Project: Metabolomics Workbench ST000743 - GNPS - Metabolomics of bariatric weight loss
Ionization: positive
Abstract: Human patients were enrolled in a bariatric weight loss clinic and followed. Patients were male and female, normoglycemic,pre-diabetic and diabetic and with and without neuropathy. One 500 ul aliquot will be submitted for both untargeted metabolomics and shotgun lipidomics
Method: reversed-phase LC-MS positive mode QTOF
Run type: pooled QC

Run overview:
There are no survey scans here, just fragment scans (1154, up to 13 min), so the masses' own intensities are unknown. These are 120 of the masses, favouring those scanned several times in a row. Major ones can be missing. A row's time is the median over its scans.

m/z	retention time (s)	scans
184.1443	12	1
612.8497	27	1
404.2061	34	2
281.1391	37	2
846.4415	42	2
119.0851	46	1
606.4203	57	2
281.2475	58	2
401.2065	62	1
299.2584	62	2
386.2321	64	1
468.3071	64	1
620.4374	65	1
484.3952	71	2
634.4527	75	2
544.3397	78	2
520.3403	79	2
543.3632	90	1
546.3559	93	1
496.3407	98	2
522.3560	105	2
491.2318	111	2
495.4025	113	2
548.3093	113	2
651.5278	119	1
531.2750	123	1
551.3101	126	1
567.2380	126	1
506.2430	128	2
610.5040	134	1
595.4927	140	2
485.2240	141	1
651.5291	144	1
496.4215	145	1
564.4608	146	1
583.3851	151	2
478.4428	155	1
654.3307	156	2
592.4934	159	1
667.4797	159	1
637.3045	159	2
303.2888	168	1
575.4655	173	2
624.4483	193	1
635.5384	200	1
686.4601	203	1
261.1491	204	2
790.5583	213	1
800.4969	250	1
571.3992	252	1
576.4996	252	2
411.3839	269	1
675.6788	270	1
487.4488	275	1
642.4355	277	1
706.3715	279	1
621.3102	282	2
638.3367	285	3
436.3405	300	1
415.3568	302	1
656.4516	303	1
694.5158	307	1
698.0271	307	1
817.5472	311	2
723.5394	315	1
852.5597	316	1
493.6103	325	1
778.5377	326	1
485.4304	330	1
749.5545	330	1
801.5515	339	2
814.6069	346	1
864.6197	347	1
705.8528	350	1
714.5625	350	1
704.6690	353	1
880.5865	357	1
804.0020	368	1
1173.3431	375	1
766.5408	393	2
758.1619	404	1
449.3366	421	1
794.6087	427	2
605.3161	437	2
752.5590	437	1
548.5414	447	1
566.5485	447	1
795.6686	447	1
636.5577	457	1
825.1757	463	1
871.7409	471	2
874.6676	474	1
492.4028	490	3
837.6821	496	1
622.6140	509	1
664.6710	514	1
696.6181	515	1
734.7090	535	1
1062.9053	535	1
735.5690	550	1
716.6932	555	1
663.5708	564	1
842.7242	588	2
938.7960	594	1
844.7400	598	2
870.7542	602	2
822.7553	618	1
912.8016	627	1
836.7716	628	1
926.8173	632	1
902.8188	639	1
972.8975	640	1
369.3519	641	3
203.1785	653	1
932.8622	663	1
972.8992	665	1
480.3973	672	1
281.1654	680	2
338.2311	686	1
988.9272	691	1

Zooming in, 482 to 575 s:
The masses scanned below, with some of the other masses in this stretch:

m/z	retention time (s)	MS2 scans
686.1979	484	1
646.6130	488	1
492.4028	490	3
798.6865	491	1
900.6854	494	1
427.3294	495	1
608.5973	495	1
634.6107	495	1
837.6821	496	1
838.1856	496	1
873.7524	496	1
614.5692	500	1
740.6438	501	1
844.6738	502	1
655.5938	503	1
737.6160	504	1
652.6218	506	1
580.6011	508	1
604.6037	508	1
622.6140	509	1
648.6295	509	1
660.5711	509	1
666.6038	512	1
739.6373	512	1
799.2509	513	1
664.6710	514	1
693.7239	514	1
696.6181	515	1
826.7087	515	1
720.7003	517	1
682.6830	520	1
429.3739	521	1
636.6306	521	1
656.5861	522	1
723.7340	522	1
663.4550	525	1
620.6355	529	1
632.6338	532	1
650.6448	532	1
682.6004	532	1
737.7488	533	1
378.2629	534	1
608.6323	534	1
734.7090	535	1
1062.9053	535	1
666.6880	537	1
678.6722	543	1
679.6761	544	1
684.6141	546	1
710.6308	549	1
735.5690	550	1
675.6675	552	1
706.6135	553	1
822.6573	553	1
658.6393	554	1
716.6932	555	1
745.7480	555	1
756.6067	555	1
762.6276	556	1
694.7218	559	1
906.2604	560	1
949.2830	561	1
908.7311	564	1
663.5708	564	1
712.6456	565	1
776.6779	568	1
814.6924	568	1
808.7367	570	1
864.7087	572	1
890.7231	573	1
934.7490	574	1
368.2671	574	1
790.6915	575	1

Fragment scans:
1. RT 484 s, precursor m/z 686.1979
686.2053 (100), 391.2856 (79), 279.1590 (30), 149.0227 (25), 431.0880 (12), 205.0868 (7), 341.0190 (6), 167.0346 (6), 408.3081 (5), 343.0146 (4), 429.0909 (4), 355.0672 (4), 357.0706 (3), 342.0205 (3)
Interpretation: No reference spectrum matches. Formula: undetermined.

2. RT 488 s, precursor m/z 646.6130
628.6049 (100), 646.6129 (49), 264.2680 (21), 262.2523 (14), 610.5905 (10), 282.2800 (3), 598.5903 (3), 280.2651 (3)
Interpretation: Composition C42H80NO3+; not identified further. Estimated probability 0.99. Likely class: Sphingolipids.
Peak assignments:
  646.6129 precursor
  628.6049 C42H78NO2+
  610.5905 C42H76NO+
  264.2680 C18H34N+
  262.2523 C18H32N+

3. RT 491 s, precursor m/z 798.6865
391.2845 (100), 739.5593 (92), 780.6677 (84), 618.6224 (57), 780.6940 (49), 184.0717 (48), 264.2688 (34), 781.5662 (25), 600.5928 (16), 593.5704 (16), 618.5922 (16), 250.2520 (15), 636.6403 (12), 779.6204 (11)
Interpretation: Level 3: HexCer 41:1;O2 | C47H91NO8 | [M+H]+. Only the total of carbons and double bonds is known.
Peak assignments:
  780.6677 C47H90NO7+
  600.5928 C37H78NO4+
  391.2845 C24H39O4+
  264.2688 C18H34N+
  250.2520 C17H32N+

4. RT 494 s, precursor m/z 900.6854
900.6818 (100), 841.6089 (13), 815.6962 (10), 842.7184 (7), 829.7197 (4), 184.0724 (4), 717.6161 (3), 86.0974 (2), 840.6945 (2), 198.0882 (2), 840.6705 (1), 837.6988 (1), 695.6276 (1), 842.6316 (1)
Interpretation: C52H96NNaO7P+; most likely C52H96NO7P as [M+Na]+. No structure assigned. Estimated probability 0.93. Likely class: Glycerophospholipids.
Peak assignments:
  900.6818 precursor
  841.6089 C49H87NaO7P+

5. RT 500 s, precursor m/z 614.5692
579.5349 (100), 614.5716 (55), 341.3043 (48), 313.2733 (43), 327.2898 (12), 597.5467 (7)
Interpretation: Fragments are those of a diacylglycerol. Mass fits DG 16:0_18:0, C37H72O5, as [M+NH4]+. The spectrum gives chain length, not branching or attachment site.
Peak assignments:
  614.5716 precursor
  597.5467 C37H73O5+
  579.5349 C37H71O4+
  341.3043 C21H41O3+
  327.2898 C20H39O3+
  313.2733 C19H37O3+

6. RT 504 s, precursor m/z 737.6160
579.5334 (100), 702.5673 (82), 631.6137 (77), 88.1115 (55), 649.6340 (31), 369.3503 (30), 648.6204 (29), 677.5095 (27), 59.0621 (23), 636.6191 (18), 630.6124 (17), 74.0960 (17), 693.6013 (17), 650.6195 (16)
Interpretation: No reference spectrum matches. Formula: undetermined. Small ions: 88.1115 C5H14N+, 74.0960 C4H12N+.

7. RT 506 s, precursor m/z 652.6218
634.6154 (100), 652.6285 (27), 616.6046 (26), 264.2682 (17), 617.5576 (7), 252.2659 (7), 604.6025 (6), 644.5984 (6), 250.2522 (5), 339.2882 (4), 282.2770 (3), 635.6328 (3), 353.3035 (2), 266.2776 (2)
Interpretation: C41H82NO4+; most likely C41H81NO4 as [M+H]+. No structure assigned. Estimated probability 0.98. Likely class: Sphingolipids.
Peak assignments:
  652.6285 precursor
  634.6154 C41H80NO3+
  616.6046 C41H78NO2+
  604.6025 C40H78NO2+
  339.2882 C21H39O3+
  264.2682 C18H34N+
  250.2522 C17H32N+

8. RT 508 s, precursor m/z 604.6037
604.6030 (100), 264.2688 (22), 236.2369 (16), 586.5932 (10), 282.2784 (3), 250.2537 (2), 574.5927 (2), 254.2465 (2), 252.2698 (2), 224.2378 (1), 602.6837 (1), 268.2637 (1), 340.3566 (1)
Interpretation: Composition C40H78NO2+; not identified further. Estimated probability 0.99. Likely class: Sphingolipids.
Peak assignments:
  604.6030 precursor
  586.5932 C40H76NO+
  574.5927 C39H76NO+
  282.2784 C18H36NO+
  264.2688 C18H34N+
  254.2465 C16H32NO+
  250.2537 C17H32N+
  236.2369 C16H30N+
  224.2378 C15H30N+

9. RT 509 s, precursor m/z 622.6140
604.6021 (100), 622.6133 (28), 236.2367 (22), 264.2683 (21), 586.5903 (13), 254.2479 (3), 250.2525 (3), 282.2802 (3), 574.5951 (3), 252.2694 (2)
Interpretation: Composition C40H80NO3+; not identified further. Estimated probability 1.00. Likely class: Sphingolipids.
Peak assignments:
  622.6133 precursor
  604.6021 C40H78NO2+
  586.5903 C40H76NO+
  264.2683 C18H34N+
  236.2367 C16H30N+

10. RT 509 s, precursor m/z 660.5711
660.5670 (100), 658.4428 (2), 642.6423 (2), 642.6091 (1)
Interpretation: Composition C40H79KNO3+; not identified further. Another ion of the same compound would help confirm this.

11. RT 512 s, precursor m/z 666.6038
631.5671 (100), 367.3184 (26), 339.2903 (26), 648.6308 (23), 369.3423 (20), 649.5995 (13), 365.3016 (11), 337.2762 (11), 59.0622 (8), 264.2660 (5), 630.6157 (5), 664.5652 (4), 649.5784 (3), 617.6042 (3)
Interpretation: Fragments are those of a diacylglycerol. Mass fits DG 38:2, C41H76O5, as [M+NH4]+.
Peak assignments:
  631.5671 C41H75O4+
  367.3184 C23H43O3+
  339.2903 C21H39O3+
  337.2762 C24H35N+•

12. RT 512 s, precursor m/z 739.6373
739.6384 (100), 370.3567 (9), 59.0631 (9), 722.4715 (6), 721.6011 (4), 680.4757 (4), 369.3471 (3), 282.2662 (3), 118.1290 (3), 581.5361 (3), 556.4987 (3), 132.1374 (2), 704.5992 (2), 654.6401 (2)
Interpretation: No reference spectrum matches. Formula: undetermined. Neutral losses: H2O + NH3 to 704.5992. Small ions: 132.1374 C7H18NO+.

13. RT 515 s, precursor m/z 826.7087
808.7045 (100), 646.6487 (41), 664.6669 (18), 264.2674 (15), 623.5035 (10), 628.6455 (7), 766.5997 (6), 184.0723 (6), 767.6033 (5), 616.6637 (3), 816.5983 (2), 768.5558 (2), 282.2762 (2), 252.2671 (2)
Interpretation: C49H96NO8+; most likely C49H95NO8 as [M+H]+. No structure assigned. Estimated probability 0.97. Likely class: Sphingolipids.
Peak assignments:
  808.7045 C49H94NO7+
  646.6487 C43H84NO2+
  264.2674 C18H34N+

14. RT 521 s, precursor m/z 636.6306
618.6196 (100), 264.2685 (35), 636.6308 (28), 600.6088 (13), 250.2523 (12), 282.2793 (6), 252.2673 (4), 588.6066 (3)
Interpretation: ceramide; Cer 41:1;O2; C41H81NO3; [M+H]+.
Peak assignments:
  636.6308 precursor
  618.6196 C41H80NO2+
  600.6088 C41H78NO+
  282.2793 C18H36NO+
  264.2685 C18H34N+
  250.2523 C17H32N+

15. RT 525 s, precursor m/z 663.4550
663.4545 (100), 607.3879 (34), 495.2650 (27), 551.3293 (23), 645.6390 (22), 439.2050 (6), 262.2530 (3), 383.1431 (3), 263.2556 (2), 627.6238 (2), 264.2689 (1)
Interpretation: Likely Tris(2,4-di-tert-butylphenyl)phosphate, CC(C)(C)c1ccc(OP(=O)(Oc2ccc(C(C)(C)C)cc2C(C)(C)C)Oc2ccc(C(C)(C)C)cc2C(C)(C)C)c(C(C)(C)C)c1 or a close isomer (C42H63O4P, [M+H]+). Estimated probability 0.81. Likely class: Organic phosphoric acids and derivatives.
Ranked candidates for C42H63O4P [M+H]+:
  Tris(2,4-di-tert-butylphenyl)phosphate, CC(C)(C)c1ccc(OP(=O)(Oc2ccc(C(C)(C)C)cc2C(C)(C)C)Oc2ccc(C(C)(C)C)cc2C(C)(C)C)c(C(C)(C)C)c1: 0.42
  tris(3,5-ditert-butylphenyl) phosphate, CC(C)(C)c1cc(OP(=O)(Oc2cc(C(C)(C)C)cc(C(C)(C)C)c2)Oc2cc(C(C)(C)C)cc(C(C)(C)C)c2)cc(C(C)(C)C)c1: 0.06
  tris(2,5-ditert-butylphenyl) phosphate, CC(C)(C)c1ccc(C(C)(C)C)c(OP(=O)(Oc2cc(C(C)(C)C)ccc2C(C)(C)C)Oc2cc(C(C)(C)C)ccc2C(C)(C)C)c1: 0.04
  tris(3,4-ditert-butylphenyl) phosphate, CC(C)(C)c1ccc(OP(=O)(Oc2ccc(C(C)(C)C)c(C(C)(C)C)c2)Oc2ccc(C(C)(C)C)c(C(C)(C)C)c2)cc1C(C)(C)C: 0.04
  other: 0.44
Peak assignments:
  663.4545 precursor
  607.3879 C38H56O4P+
  551.3293 C34H48O4P+
  495.2650 C30H40O4P+
  439.2050 C26H32O4P+

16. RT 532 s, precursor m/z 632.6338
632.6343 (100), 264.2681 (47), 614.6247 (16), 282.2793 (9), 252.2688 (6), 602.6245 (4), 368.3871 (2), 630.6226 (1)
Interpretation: Composition C42H82NO2+; not identified further. Estimated probability 1.00. Likely class: Sphingolipids.
Peak assignments:
  632.6343 precursor
  614.6247 C42H80NO+
  602.6245 C41H80NO+
  368.3871 C24H50NO+
  282.2793 C18H36NO+
  264.2681 C18H34N+
  252.2688 C17H34N+

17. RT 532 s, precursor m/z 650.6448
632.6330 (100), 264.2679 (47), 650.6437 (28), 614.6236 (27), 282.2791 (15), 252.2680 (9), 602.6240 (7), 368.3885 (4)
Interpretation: The fragments point to ceramide: Cer 18:1;O2/24:0, C42H83NO3, [M+H]+.
Peak assignments:
  650.6437 precursor
  632.6330 C42H82NO2+
  614.6236 C42H80NO+
  602.6240 C41H80NO+
  282.2791 C18H36NO+
  264.2679 C18H34N+
  252.2680 C17H34N+

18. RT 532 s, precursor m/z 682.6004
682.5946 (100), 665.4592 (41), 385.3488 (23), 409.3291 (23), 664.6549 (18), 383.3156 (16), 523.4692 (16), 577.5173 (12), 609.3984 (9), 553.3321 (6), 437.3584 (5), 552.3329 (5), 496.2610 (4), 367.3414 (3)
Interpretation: Lipid: TG 38:1 (C41H76O6, [M+NH4]+).
Peak assignments:
  682.5946 precursor
  577.5173 C37H69O4+
  523.4692 C33H63O4+
  409.3291 C25H45O4+
  383.3156 C23H43O4+

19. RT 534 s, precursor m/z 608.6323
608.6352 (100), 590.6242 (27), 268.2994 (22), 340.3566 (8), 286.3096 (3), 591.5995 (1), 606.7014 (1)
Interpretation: C40H82NO2+; most likely C40H81NO2 as [M+H]+. No structure assigned. Estimated probability 1.00. Likely class: Fatty Acyls.
Peak assignments:
  608.6352 precursor
  590.6242 C40H80NO+
  340.3566 C22H46NO+
  286.3096 C18H40NO+
  268.2994 C18H38N+

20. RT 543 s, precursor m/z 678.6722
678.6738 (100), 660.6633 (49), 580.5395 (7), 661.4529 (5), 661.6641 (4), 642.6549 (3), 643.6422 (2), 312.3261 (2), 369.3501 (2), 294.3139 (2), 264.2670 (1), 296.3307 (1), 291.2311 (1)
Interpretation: Tentatively the lipid Cer 44:1;O2 (C44H87NO3, [M+H]+). Estimated probability 0.58.
Peak assignments:
  678.6738 precursor
  660.6633 C44H86NO2+
  642.6549 C44H84NO+
  312.3261 C20H42NO+

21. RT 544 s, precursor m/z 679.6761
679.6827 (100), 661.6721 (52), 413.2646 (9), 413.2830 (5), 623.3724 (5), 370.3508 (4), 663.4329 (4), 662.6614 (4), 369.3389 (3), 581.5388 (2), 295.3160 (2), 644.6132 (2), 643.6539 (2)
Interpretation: Likely the lipid Cer 44:1;O2 (C44H87NO3, [M+H]+). What was isolated is the M+1 isotope of that ion. Estimated probability 0.70.

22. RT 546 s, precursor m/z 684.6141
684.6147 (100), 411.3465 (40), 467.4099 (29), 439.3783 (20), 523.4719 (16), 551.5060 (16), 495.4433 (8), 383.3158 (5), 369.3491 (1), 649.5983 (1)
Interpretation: Composition C41H82NO6+; not identified further. Estimated probability 1.00. Likely class: Glycerolipids.
Peak assignments:
  684.6147 precursor
  551.5060 C38H65NO+•
  523.4719 C33H63O4+
  467.4099 C29H55O4+
  439.3783 C27H51O4+
  411.3465 C25H47O4+
  383.3158 C23H43O4+

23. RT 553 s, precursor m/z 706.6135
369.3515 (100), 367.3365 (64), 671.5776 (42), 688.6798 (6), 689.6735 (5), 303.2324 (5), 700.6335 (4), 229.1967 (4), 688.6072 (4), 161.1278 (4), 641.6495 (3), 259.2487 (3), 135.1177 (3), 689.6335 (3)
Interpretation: Lipid CE 20:4;O (C47H76O3, [M+NH4]+); chains and positions are not fixed. Estimated probability 0.95.
Peak assignments:
  671.5776 C47H75O2+
  369.3515 C27H45+
  367.3365 C27H43+
  303.2324 C20H31O2+

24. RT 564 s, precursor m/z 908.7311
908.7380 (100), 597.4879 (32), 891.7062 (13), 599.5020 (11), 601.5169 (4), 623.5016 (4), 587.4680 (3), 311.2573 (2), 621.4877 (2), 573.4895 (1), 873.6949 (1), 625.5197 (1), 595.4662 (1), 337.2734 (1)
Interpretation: C57H98NO7+; most likely C57H94O7 as [M+NH4]+. No structure assigned. Estimated probability 0.98. Likely class: Glycerolipids.
Peak assignments:
  908.7380 precursor
  891.7062 C57H95O7+
  873.6949 C57H93O6+
  623.5016 C41H67O4+
  621.4877 C41H65O4+
  601.5169 C39H69O4+
  599.5020 C39H67O4+
  597.4879 C39H65O4+
  587.4680 C37H63O5+
  311.2573 C19H35O3+

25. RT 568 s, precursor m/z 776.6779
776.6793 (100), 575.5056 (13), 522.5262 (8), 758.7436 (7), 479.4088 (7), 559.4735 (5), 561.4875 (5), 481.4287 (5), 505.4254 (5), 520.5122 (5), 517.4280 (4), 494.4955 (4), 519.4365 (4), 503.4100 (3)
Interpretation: Composition C48H90NO6+; not identified further. Estimated probability 0.92. Likely class: Glycerolipids. A better scan would help confirm this.
Peak assignments:
  776.6793 precursor
  575.5056 C37H67O4+
  561.4875 C36H65O4+
  559.4735 C36H63O4+
  522.5262 C34H68NO2+
  519.4365 C33H59O4+
  505.4254 C32H57O4+
  503.4100 C32H55O4+
  479.4088 C30H55O4+

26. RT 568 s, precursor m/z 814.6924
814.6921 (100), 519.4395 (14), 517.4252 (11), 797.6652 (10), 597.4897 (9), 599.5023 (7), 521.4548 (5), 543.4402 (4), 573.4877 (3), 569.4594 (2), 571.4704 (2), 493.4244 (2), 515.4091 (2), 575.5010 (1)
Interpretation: triacylglycerol; TG 48:5; C51H88O6; [M+NH4]+.
Peak assignments:
  814.6921 precursor
  797.6652 C51H89O6+
  599.5023 C39H67O4+
  597.4897 C39H65O4+
  575.5010 C37H67O4+
  573.4877 C37H65O4+
  571.4704 C37H63O4+
  543.4402 C35H59O4+
  521.4548 C33H61O4+
  519.4395 C33H59O4+
  517.4252 C33H57O4+
  515.4091 C33H55O4+
  493.4244 C31H57O4+

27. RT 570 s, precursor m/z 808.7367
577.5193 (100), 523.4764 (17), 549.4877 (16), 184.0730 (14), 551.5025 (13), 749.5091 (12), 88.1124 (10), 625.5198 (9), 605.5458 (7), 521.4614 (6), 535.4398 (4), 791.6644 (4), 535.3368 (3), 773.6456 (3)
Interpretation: C50H98NO6+; most likely C50H94O6 as [M+NH4]+. No structure assigned. Estimated probability 0.93. Likely class: Glycerolipids.
Peak assignments:
  605.5458 C39H73O4+
  577.5193 C37H69O4+
  551.5025 C35H67O4+
  549.4877 C35H65O4+

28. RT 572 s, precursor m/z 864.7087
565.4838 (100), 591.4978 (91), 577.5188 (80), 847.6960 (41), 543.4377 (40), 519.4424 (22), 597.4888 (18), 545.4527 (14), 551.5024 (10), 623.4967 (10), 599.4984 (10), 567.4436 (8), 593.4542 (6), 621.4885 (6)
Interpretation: Composition C55H94NO6+; not identified further. Estimated probability 0.99. Likely class: Glycerolipids.
Peak assignments:
  621.4885 C41H65O4+
  597.4888 C39H65O4+
  593.4542 C39H61O4+
  591.4978 C37H67O5+
  577.5188 C37H69O4+
  551.5024 C35H67O4+
  545.4527 C35H61O4+
  543.4377 C35H59O4+

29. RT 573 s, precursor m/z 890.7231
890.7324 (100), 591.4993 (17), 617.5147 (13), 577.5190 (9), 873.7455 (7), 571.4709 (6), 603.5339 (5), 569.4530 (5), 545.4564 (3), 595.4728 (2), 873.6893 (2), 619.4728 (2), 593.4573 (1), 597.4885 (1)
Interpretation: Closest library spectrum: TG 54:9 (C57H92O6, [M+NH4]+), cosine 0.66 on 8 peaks; too weak to name it. Formula: undetermined.

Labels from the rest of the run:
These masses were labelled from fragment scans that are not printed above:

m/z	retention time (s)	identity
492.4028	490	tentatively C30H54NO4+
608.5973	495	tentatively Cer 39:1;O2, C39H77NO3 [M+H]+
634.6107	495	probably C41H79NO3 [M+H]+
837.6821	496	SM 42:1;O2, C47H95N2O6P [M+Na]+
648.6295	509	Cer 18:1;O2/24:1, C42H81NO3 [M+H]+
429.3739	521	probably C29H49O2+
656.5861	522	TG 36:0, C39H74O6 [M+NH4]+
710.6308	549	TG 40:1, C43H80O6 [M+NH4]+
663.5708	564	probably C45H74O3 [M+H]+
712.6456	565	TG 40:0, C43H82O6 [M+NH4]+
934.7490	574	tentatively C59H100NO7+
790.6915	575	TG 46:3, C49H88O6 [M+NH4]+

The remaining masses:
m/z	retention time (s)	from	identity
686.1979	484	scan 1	unassigned
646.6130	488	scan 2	C42H80NO3+
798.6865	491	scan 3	HexCer 41:1;O2, C47H91NO8 [M+H]+
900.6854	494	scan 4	probably C52H96NO7P [M+Na]+
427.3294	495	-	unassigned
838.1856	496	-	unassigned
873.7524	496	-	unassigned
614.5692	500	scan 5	DG 16:0_18:0, C37H72O5 [M+NH4]+
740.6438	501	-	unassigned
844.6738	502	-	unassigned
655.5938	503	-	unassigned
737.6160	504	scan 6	unassigned
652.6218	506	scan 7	probably C41H81NO4 [M+H]+
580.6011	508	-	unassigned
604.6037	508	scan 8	C40H78NO2+
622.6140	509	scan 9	C40H80NO3+
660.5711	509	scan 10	probably C40H79KNO3+
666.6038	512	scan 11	DG 38:2, C41H76O5 [M+NH4]+
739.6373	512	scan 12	unassigned
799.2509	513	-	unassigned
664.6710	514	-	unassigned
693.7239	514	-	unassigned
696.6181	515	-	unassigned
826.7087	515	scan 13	probably C49H95NO8 [M+H]+
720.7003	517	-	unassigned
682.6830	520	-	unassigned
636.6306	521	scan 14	Cer 41:1;O2, C41H81NO3 [M+H]+
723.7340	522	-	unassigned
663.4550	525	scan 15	likely Tris(2,4-di-tert-butylphenyl)phosphate or an isomer, C42H63O4P [M+H]+, usually a lab contaminant
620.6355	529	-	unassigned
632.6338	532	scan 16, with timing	probably [M+H-H2O]+ of the molecule that gives 650.6448 (Cer 18:1;O2/24:0)
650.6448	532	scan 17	Cer 18:1;O2/24:0, C42H83NO3 [M+H]+
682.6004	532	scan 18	TG 38:1, C41H76O6 [M+NH4]+
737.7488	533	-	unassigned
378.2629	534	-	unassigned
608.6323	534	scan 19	probably C40H81NO2 [M+H]+
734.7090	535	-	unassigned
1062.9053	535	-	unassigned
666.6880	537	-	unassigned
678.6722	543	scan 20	tentatively Cer 44:1;O2, C44H87NO3 [M+H]+
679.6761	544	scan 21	perhaps an isotope peak of C44H88NO3+
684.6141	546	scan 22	C41H82NO6+
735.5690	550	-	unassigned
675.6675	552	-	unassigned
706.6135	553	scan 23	CE 20:4;O, C47H76O3 [M+NH4]+
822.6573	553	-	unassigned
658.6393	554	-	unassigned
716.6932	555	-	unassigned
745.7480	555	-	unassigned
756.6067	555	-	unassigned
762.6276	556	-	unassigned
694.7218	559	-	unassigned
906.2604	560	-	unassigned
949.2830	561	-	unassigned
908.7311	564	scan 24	probably C57H94O7 [M+NH4]+
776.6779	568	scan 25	probably C48H90NO6+
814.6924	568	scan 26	TG 48:5, C51H88O6 [M+NH4]+
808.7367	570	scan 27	probably C50H94O6 [M+NH4]+
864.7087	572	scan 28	C55H94NO6+
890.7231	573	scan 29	unassigned
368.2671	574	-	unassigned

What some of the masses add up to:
- At 532 s, 2 masses probably come from one molecule, Cer 18:1;O2/24:0 (C42H83NO3): 650.6448 [M+H]+ and 632.6338 [M+H-H2O]+.